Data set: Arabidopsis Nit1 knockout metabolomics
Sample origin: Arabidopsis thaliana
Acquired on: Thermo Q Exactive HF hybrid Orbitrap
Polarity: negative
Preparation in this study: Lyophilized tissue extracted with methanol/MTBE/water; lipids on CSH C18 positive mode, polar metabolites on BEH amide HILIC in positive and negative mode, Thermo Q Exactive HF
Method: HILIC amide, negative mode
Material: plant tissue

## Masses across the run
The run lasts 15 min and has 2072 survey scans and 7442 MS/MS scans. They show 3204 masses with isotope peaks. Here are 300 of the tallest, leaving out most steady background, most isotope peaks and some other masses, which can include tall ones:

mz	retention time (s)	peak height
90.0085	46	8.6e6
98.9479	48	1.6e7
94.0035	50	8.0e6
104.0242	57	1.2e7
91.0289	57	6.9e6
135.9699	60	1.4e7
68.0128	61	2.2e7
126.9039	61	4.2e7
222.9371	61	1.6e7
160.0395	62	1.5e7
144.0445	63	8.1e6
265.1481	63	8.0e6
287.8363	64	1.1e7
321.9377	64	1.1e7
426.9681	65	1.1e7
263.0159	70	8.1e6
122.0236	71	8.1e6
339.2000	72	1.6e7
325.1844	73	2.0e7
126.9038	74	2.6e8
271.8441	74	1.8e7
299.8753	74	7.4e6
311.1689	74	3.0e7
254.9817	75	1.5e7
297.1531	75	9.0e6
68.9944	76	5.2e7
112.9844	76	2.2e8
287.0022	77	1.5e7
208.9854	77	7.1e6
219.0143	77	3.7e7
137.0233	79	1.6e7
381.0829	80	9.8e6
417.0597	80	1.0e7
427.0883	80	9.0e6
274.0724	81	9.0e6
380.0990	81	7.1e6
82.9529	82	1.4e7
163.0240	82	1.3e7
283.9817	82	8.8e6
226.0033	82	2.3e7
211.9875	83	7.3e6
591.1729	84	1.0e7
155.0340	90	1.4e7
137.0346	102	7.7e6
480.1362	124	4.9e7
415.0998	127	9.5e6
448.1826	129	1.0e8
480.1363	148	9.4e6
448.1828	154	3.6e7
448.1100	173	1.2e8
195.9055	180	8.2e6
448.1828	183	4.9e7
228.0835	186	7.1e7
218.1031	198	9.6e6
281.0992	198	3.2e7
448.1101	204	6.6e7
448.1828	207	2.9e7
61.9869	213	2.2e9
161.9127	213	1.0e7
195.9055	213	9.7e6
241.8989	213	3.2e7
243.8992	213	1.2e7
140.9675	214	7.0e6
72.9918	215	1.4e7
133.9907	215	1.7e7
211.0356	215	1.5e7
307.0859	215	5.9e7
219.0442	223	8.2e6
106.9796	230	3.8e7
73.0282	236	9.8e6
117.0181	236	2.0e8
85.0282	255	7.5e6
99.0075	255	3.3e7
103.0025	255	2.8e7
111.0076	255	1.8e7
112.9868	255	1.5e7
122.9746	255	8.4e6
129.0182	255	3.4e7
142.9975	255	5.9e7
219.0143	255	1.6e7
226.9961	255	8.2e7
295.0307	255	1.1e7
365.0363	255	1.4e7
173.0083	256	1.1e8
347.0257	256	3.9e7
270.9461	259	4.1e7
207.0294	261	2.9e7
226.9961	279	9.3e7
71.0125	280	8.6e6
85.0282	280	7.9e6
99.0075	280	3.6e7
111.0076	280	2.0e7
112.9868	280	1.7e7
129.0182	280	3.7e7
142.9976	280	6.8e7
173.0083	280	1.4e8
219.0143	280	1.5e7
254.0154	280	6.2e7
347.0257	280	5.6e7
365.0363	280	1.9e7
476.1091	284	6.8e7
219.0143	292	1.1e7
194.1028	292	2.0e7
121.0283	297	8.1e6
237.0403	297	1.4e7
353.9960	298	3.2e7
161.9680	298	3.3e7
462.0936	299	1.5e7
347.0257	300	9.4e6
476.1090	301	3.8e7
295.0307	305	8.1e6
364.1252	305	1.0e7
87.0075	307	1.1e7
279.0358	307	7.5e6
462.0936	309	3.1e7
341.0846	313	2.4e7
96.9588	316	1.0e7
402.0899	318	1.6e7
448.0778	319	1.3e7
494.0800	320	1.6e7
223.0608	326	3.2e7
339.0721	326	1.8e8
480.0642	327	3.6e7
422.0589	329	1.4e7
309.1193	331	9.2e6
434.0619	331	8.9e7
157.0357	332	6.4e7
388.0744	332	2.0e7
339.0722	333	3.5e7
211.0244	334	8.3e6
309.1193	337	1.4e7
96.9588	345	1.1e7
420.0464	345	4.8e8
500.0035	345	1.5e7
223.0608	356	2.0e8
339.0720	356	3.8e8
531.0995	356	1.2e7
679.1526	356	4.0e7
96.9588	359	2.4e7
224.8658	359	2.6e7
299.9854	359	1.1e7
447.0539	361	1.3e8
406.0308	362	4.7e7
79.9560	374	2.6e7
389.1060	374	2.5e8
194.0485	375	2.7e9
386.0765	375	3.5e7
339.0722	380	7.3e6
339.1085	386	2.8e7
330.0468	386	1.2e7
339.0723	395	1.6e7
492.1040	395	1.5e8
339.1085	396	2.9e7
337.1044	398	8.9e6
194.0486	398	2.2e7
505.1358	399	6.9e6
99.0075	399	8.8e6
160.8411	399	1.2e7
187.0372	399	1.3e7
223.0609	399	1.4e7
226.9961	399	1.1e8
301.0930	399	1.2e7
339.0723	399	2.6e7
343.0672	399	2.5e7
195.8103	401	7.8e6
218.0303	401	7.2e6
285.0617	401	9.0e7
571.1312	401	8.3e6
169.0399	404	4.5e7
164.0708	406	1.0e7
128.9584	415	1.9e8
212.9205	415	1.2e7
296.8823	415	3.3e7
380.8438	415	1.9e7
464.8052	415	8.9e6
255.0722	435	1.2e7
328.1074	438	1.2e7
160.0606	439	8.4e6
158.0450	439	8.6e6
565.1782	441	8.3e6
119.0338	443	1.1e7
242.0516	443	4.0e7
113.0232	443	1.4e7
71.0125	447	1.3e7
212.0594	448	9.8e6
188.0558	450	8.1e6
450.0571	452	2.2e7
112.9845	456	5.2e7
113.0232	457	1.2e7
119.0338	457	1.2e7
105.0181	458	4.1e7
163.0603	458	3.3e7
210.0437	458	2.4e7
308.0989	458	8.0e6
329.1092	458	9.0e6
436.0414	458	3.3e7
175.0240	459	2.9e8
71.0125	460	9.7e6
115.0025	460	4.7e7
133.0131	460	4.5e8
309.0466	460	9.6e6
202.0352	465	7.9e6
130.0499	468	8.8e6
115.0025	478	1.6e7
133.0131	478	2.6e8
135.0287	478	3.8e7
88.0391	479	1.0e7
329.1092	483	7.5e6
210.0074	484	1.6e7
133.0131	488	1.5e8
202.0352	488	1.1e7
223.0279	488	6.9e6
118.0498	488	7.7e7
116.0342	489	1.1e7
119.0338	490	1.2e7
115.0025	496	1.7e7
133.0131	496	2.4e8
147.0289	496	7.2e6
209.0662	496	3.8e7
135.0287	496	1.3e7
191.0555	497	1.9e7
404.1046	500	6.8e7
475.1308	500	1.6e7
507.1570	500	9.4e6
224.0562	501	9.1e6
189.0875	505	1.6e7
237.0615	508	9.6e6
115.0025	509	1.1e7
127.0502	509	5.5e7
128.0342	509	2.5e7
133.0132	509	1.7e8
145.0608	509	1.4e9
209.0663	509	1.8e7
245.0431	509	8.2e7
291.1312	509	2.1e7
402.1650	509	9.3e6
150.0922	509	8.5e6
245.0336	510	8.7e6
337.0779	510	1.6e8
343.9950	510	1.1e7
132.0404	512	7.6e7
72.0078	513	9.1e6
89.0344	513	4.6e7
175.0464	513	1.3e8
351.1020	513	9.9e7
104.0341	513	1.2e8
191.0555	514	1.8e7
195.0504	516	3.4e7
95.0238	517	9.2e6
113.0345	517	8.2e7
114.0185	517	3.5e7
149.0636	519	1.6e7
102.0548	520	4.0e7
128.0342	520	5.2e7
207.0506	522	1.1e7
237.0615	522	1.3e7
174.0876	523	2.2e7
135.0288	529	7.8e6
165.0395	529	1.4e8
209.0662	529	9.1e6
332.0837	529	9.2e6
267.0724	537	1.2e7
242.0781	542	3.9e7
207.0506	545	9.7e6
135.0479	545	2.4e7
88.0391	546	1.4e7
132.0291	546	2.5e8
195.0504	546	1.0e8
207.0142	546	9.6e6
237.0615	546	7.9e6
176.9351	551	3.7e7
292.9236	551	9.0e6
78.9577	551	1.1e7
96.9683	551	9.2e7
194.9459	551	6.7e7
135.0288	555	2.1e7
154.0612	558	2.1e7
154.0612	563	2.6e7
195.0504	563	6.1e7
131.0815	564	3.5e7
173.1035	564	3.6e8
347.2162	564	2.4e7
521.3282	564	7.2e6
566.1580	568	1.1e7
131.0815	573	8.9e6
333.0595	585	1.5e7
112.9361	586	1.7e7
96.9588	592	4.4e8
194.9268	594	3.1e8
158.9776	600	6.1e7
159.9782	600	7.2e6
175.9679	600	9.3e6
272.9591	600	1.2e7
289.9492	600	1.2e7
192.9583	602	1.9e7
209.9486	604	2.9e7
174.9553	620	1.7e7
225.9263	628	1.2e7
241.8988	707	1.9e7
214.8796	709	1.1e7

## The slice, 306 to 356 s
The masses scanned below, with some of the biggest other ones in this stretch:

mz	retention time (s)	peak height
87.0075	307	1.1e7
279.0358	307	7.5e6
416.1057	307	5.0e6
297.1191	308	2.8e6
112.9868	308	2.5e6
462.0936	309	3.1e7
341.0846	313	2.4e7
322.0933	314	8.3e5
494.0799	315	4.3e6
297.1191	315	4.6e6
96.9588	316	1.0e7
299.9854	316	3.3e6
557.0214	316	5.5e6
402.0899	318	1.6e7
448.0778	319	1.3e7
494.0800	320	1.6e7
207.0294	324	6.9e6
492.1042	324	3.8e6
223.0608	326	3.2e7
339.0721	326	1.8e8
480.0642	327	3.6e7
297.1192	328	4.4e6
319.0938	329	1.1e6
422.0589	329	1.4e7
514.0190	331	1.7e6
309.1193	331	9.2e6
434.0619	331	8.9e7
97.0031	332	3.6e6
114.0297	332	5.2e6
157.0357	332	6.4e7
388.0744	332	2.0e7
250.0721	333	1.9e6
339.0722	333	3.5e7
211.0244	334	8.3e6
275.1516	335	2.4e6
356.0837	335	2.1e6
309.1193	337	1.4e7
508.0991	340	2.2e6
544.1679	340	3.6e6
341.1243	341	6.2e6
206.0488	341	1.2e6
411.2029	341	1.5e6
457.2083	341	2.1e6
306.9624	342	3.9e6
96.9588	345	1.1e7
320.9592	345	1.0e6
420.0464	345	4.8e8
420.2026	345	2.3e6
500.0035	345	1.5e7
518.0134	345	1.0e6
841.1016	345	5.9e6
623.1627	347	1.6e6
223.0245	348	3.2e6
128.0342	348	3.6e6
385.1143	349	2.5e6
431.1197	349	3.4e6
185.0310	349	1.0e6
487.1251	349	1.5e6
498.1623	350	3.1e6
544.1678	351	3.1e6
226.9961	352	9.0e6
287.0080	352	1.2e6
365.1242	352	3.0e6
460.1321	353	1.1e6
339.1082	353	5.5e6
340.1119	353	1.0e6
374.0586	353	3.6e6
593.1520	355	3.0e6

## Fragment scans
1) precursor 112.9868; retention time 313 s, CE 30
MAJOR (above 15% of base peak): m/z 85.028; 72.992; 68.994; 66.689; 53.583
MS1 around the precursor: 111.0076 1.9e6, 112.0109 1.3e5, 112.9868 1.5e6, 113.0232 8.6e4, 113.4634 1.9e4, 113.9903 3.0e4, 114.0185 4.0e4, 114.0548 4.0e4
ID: Best ion formula, uncertain: C4HO4-.

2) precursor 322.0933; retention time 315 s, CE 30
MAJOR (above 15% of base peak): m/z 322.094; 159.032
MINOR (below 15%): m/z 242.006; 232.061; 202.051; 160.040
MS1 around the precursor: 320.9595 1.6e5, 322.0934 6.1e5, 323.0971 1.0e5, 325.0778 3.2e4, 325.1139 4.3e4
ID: Tentative formulas, best first: C15H16NO7-, score 0.89. Top candidate: [M-H]- of C15H17NO7. Assuming C15H16NO7-: assigned ions: 202.051 C11H8NO3-, 160.040 C9H6NO2-.

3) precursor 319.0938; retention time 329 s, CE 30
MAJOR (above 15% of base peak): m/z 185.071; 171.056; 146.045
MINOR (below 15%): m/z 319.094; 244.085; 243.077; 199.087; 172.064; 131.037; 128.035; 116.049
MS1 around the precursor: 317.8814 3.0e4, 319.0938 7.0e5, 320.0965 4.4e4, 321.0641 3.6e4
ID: Tentative formulas, best first: C15H15N2O6-, score 0.63. Top candidate: [M-H]- of C15H16N2O6. Assuming C15H15N2O6-: assigned ions: 243.077 C13H11N2O3-, 199.087 C12H11N2O-, 185.071 C11H9N2O-, 171.056 C10H7N2O-, 146.045 C5H8NO4-, 128.035 C5H6NO3-.

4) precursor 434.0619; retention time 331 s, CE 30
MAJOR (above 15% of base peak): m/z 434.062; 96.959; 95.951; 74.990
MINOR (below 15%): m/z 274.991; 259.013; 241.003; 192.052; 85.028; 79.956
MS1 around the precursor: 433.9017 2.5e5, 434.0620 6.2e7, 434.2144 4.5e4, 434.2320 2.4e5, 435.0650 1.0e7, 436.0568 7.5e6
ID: Ion formula C13H24NO9S3-; adduct and structure open. Likely class: Organooxygen compounds.
Peak formulas, by exact mass: 74.990 C2H3OS- | 96.959 HO4S- | 192.052 C7H14NOS2- | 259.013 C7H15O4S3- | 434.062 C13H24NO9S3- precursor

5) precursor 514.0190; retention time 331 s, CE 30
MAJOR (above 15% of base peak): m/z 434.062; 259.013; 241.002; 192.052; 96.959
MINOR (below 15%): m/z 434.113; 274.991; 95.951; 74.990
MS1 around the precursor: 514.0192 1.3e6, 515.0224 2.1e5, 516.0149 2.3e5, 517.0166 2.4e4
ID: Best ion formula, uncertain: C16H20NO12S3-. Another ion of the same compound would help confirm this.
Peak formulas, by exact mass: 96.959 HO4S- | 192.052 C7H14NOS2-

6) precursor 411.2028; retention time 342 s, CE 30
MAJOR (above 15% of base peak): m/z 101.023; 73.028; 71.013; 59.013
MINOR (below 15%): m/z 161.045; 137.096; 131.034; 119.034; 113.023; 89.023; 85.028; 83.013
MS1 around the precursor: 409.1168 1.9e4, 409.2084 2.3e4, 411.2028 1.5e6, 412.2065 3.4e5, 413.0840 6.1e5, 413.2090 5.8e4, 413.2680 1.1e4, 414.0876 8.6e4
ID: Likely formula C21H32O8 ([M-H]-, ion C21H31O8-).
Possible structures for C21H32O8 [M-H]- (probability): CC(=O)OCC1OC(OC(C)C=CC2C(C)=CC(=O)CC2(C)C)C(O)C(O)C1O: 0.29 | CC(=O)OC1C(OC(C)C=CC2C(C)=CC(=O)CC2(C)C)OC(CO)C(O)C1O (in silico): 0.03 | none of these: 0.68
Peak formulas, by exact mass: 59.013 C2H3O2- | 71.013 C3H3O2- | 73.028 C3H5O2- | 83.013 C4H3O2- | 89.023 C3H5O3- | 101.023 C4H5O3- | 113.023 C5H5O3- | 137.096 C9H13O-

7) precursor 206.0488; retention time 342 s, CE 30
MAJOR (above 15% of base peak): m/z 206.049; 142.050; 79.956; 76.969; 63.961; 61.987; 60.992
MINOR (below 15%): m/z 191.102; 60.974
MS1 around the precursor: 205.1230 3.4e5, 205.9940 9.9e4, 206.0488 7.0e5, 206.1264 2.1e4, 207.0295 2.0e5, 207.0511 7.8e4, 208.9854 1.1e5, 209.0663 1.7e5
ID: Best ion formula, uncertain: C7H12NO4S-.
Peak formulas, by exact mass: 60.974 CHOS- | 60.992 CHO3- | 76.969 CHO2S- | 142.050 C6H8NO3- loss of CH4OS | 206.049 C7H12NO4S- precursor

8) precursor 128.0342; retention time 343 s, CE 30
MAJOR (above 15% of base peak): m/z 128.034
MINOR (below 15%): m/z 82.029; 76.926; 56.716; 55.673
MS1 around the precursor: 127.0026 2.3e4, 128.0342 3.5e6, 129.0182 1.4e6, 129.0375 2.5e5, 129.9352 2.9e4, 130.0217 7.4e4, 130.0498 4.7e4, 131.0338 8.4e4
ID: Ion formula C5H6NO3-; adduct and structure open. This scan alone may not settle the call.

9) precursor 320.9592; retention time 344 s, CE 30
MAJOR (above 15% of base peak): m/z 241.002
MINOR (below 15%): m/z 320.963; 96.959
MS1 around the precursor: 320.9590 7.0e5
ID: Ion formula C6H9O11S2-; adduct and structure open. This scan alone may not settle the call.

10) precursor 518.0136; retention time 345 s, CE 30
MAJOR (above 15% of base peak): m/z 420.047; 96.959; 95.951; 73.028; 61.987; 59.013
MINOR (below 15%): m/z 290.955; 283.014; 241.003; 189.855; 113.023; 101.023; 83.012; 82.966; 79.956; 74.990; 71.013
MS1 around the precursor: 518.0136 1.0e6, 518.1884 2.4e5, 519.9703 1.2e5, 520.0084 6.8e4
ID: Low-mass fragments fit 101.023 C4H5O3-, 73.028 C3H5O2-, 71.013 C3H3O2-, 59.013 C2H3O2-.

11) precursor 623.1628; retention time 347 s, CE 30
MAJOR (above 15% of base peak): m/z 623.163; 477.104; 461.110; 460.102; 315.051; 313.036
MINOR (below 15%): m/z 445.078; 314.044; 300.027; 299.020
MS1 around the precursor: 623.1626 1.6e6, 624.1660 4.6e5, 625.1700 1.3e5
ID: Likely formula C28H32O16 ([M-H]-, ion C28H31O16-).
Possible structures for C28H32O16 [M-H]- (probability): COc1cc(-c2oc3cc(OC4OC(C)C(O)C(O)C4O)cc(O)c3c(=O)c2OC2OC(CO)C(O)C(O)C2O)ccc1O: 0.24 | none of these: 0.76
Peak formulas, by exact mass: 313.036 C9H13O12- | 315.051 C9H15O12- | 445.078 C14H21O16- | 623.163 C28H31O16- precursor

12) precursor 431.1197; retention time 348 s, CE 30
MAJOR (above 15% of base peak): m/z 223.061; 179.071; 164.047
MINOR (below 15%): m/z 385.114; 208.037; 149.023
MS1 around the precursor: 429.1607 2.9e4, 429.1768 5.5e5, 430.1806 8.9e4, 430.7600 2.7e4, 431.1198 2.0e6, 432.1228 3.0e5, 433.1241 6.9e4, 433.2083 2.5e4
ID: Ion formula C18H23O12-; adduct and structure open.

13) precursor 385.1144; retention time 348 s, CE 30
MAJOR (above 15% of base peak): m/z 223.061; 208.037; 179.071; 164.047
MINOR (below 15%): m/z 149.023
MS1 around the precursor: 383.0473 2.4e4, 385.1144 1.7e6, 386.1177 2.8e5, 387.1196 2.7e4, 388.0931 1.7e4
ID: Tentatively Sinapic acid O-glucoside, COc1cc(C=CC(=O)O)cc(OC)c1OC1OC(CO)C(O)C(O)C1O or a related isomer (C17H22O10, [M-H]-).
Possible structures for C17H22O10 [M-H]- (probability): Sinapic acid O-glucoside, COc1cc(C=CC(=O)O)cc(OC)c1OC1OC(CO)C(O)C(O)C1O: 0.30 | Sinapoylhexoside, COc1cc(C=CC(=O)OC2OC(CO)C(O)C(O)C2O)cc(OC)c1O: 0.16 | none of these: 0.54
Peak formulas, by exact mass: 149.023 C8H5O3- | 179.071 C10H11O3- | 223.061 C11H11O5-

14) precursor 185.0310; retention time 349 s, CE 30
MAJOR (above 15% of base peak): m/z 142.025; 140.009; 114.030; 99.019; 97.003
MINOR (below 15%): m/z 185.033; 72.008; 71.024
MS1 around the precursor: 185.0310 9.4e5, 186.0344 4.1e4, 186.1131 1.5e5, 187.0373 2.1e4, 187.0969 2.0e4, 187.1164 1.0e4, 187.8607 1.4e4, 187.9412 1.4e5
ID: Best ion formula, uncertain: C5H5N4O4-.
Peak formulas, by exact mass: 71.024 C2H3N2O- | 97.003 C3HN2O2- loss of C2H4N2O2 | 99.019 C3H3N2O2- loss of C2H2N2O2 | 114.030 C3H4N3O2- loss of C2HNO2 | 140.009 C4H2N3O3- loss of CH3NO | 142.025 C4H4N3O3- loss of HNCO

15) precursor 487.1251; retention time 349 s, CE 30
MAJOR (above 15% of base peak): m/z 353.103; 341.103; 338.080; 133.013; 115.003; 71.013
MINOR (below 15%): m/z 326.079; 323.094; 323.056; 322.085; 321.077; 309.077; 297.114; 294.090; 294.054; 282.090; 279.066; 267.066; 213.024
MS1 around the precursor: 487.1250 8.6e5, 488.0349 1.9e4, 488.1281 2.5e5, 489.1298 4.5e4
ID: Ion formula C24H23O11-; adduct and structure open.

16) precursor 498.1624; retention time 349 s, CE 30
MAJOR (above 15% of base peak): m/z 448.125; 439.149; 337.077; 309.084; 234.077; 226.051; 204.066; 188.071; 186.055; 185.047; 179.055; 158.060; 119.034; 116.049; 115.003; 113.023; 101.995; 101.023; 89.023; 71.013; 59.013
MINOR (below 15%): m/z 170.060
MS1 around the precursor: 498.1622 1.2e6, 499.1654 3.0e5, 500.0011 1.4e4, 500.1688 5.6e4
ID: Likely formula C22H29NO12 ([M-H]-, ion C22H28NO12-).
Possible structures for C22H29NO12 [M-H]- (probability): COn1cc(CC2(O)C(=O)OC(C(CO)OC3OC(CO)C(O)C(O)C3O)C2O)c2ccccc21: 0.14 | O=C1OC(C(OC2OC(CO)C(O)C(O)C2O)C(O)CO)C(O)C1(O)Cc1c[nH]c2ccccc12 (in silico): 0.04 | none of these: 0.82
Peak formulas, by exact mass: 59.013 C2H3O2- | 71.013 C3H3O2- | 89.023 C3H5O3- | 101.023 C4H5O3- | 113.023 C5H5O3- | 115.003 C4H3O4- | 116.049 C8H6N- | 119.034 C4H7O4- | 158.060 C10H8NO- | 170.060 C11H8NO- | 179.055 C6H11O6- | 186.055 C11H8NO2- | 188.071 C11H10NO2- | 204.066 C11H10NO3- | 234.077 C12H12NO4-

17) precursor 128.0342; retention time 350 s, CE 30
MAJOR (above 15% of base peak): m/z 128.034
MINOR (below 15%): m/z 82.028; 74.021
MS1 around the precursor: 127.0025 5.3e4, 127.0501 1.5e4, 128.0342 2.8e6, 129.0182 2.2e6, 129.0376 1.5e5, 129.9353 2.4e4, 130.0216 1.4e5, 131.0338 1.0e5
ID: Best ion formula, uncertain: C5H6NO3-. This scan alone may not settle the call.
Peak formulas, by exact mass: 82.028 C4H4NO- loss of CH2O2 | 128.034 C5H6NO3- precursor

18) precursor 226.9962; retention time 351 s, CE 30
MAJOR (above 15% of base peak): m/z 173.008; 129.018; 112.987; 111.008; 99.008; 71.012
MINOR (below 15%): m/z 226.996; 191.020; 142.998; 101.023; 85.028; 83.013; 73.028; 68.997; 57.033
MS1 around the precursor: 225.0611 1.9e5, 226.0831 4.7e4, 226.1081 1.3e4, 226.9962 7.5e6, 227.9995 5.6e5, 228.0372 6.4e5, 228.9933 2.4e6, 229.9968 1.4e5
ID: Likely formula C6H9ClO7 ([M-H]-, ion C6H8ClO7-).
Possible structures (probability): O=C1OC(C(O)CO)C2(O)OC12O as [M+Cl]-: 0.08 | 5-[(1S)-1,2-dihydroxyethyl]-4-hydroperoxyoxolane-2,3-dione, O=C1OC(C(O)CO)C(OO)C1=O as [M+Cl]-: 0.07 | 5-[(1S)-1,2-dihydroxyethyl]-3,3-dihydroxyoxolane-2,4-dione, O=C1OC(C(O)CO)C(=O)C1(O)O as [M+Cl]-: 0.06 | O=C(O)C(O)C(O)C(Cl)C(O)C(=O)O as [M-H]- (in silico): 0.04 | none of these: 0.75
Peak formulas, by exact mass: 57.033 C3H5O- | 71.012 C3H3O2- | 73.028 C3H5O2- | 83.013 C4H3O2- | 85.028 C4H5O2- | 99.008 C4H3O3- | 111.008 C5H3O3- | 112.987 C4HO4- | 129.018 C5H5O4- loss of CH3ClO3 | 142.998 C5H3O5- | 173.008 C6H5O6- | 226.996 C6H8ClO7- precursor

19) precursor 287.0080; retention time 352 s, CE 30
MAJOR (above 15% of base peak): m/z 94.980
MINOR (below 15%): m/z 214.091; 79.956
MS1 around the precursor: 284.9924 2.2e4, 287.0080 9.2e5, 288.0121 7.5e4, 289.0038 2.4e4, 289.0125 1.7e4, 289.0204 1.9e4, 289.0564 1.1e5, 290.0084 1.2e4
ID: Likely formula C6H10O8S ([M+HCOO]-, ion C7H11O10S-). Another ion of the same compound would help confirm this.
Peak formulas, by exact mass: 94.980 CH3O3S-

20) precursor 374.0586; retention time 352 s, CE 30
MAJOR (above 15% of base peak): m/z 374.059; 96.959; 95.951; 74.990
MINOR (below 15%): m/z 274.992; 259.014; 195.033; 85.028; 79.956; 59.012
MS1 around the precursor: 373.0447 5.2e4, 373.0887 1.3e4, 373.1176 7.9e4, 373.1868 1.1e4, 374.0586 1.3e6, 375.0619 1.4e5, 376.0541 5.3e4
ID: Tentative formulas, best first: C11H20NO9S2-, score 0.43.

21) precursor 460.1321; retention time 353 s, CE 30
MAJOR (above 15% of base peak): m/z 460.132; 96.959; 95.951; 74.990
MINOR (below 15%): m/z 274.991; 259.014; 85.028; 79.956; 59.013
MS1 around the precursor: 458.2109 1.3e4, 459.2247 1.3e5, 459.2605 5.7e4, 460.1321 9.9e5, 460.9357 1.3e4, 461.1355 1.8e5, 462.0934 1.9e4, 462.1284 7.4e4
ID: Unknown.

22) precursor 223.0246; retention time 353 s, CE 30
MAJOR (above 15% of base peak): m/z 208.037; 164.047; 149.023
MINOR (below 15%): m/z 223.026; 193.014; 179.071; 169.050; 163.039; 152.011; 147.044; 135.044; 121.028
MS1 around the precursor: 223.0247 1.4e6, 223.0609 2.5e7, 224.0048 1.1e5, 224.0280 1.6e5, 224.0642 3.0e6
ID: Likely formula C10H8O6 ([M-H]-, ion C10H7O6-). Some main peaks are unassigned, so the spectrum may be mixed. The spectrum may be mixed.

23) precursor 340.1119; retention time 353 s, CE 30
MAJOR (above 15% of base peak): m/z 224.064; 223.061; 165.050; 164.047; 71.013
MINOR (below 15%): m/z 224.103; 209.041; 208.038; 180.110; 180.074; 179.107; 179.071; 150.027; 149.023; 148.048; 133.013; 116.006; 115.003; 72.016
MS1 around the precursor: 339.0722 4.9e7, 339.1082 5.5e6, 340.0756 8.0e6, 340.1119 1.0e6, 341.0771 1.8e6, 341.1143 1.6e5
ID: Best ion formula, uncertain: C16H19O8-. The selected precursor is its M+1 isotope peak. The spectrum may be mixed.

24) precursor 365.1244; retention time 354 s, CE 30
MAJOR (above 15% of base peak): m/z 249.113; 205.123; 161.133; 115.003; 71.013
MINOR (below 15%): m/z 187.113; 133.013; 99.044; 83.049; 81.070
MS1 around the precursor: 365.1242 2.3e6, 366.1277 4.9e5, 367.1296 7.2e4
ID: Ion formula C18H21O8-; adduct and structure open.
Peak formulas, by exact mass: 71.013 C3H3O2- | 99.044 C5H7O2- | 115.003 C4H3O4- | 133.013 C4H5O5- | 161.133 C12H17- | 205.123 C13H17O2-

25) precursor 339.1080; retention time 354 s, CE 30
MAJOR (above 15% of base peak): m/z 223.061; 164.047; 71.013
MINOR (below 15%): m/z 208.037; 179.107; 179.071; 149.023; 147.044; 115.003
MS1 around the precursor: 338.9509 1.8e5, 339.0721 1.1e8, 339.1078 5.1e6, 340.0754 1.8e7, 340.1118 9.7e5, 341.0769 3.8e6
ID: Ion formula C16H19O8-; adduct and structure open. Another ion of the same compound would help confirm this.
Peak formulas, by exact mass: 71.013 C3H3O2- | 115.003 C4H3O4- | 149.023 C8H5O3- | 179.071 C10H11O3- | 223.061 C11H11O5-

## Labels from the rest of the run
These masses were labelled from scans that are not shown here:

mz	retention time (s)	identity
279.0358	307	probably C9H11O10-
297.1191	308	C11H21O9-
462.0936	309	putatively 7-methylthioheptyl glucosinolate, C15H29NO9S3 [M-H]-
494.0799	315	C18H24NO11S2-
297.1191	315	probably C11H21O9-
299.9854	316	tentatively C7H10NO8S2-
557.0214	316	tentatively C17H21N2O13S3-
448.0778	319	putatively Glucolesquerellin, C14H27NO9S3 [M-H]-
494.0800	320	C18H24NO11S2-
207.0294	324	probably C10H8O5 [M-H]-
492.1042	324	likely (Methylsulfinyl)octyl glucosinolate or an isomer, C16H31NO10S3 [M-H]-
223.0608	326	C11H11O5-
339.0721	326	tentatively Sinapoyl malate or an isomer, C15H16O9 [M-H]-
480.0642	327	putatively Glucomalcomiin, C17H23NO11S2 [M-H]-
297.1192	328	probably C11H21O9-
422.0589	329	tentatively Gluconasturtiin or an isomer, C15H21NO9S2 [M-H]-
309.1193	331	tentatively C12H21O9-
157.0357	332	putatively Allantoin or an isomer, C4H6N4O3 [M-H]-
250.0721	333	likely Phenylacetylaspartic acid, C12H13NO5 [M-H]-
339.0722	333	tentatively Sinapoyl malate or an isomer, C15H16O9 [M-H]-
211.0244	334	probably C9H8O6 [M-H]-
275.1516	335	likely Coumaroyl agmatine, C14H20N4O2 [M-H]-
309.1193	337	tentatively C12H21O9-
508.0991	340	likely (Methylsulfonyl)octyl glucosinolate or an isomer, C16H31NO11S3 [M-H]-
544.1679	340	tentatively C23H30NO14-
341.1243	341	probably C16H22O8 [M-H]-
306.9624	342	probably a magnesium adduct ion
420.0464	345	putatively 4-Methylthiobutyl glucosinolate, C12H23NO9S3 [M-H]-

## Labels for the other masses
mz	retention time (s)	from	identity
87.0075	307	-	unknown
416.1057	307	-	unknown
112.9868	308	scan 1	tentatively C4HO4-
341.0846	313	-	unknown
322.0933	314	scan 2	unknown
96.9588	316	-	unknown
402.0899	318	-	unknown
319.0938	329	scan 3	unknown
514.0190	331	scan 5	tentatively C16H20NO12S3-
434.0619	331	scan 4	C13H24NO9S3-
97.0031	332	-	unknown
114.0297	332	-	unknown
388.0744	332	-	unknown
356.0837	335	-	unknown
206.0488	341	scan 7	tentatively C7H12NO4S-
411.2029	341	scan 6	probably C21H32O8 [M-H]-
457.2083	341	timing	probably [M+HCOO]- of the molecule that gives 411.2029 (C21H32O8)
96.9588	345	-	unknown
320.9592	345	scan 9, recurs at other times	probably C6H9O11S2- (perhaps background, or a peak's tail)
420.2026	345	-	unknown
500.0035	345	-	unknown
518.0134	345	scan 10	unknown
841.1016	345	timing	probably [2M-H]- of the molecule that gives 420.0464 (putatively 4-Methylthiobutyl glucosinolate)
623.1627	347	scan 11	probably C28H32O16 [M-H]-
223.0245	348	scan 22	probably C10H8O6 [M-H]- (the spectrum may be mixed)
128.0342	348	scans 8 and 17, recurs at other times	probably C5H6NO3- (perhaps background, or a peak's tail)
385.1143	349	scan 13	tentatively Sinapic acid O-glucoside or an isomer, C17H22O10 [M-H]-
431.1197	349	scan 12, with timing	probably [M+HCOO]- of the molecule that gives 385.1143 (tentatively Sinapic acid O-glucoside or an isomer)
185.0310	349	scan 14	tentatively C5H5N4O4-
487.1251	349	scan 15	probably C24H23O11-
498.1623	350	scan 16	probably C22H29NO12 [M-H]-
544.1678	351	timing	probably [M+HCOO]- of the molecule that gives 498.1623 (C22H29NO12)
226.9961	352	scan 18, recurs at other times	probably C6H9ClO7 [M-H]- (perhaps background, or a peak's tail)
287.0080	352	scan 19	probably C6H10O8S [M+HCOO]-
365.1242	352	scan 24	C18H21O8-
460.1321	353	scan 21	unknown
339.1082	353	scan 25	probably C16H19O8-
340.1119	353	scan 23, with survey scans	probably an isotope peak of 339.1082
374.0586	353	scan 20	unknown
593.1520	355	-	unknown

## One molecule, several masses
- At 341 s, 2 masses probably come from one molecule, C21H32O8: 411.2029 [M-H]- and 457.2083 [M+HCOO]-.
- At 345 s, 2 masses probably come from one molecule, putatively 4-Methylthiobutyl glucosinolate (C12H23NO9S3): 420.0464 [M-H]- and 841.1016 [2M-H]-.
- At 349 s, 2 masses probably come from one molecule, tentatively Sinapic acid O-glucoside or an isomer (C17H22O10): 385.1143 [M-H]- and 431.1197 [M+HCOO]-.
- At 350 s, 2 masses probably come from one molecule, C22H29NO12: 498.1623 [M-H]- and 544.1678 [M+HCOO]-.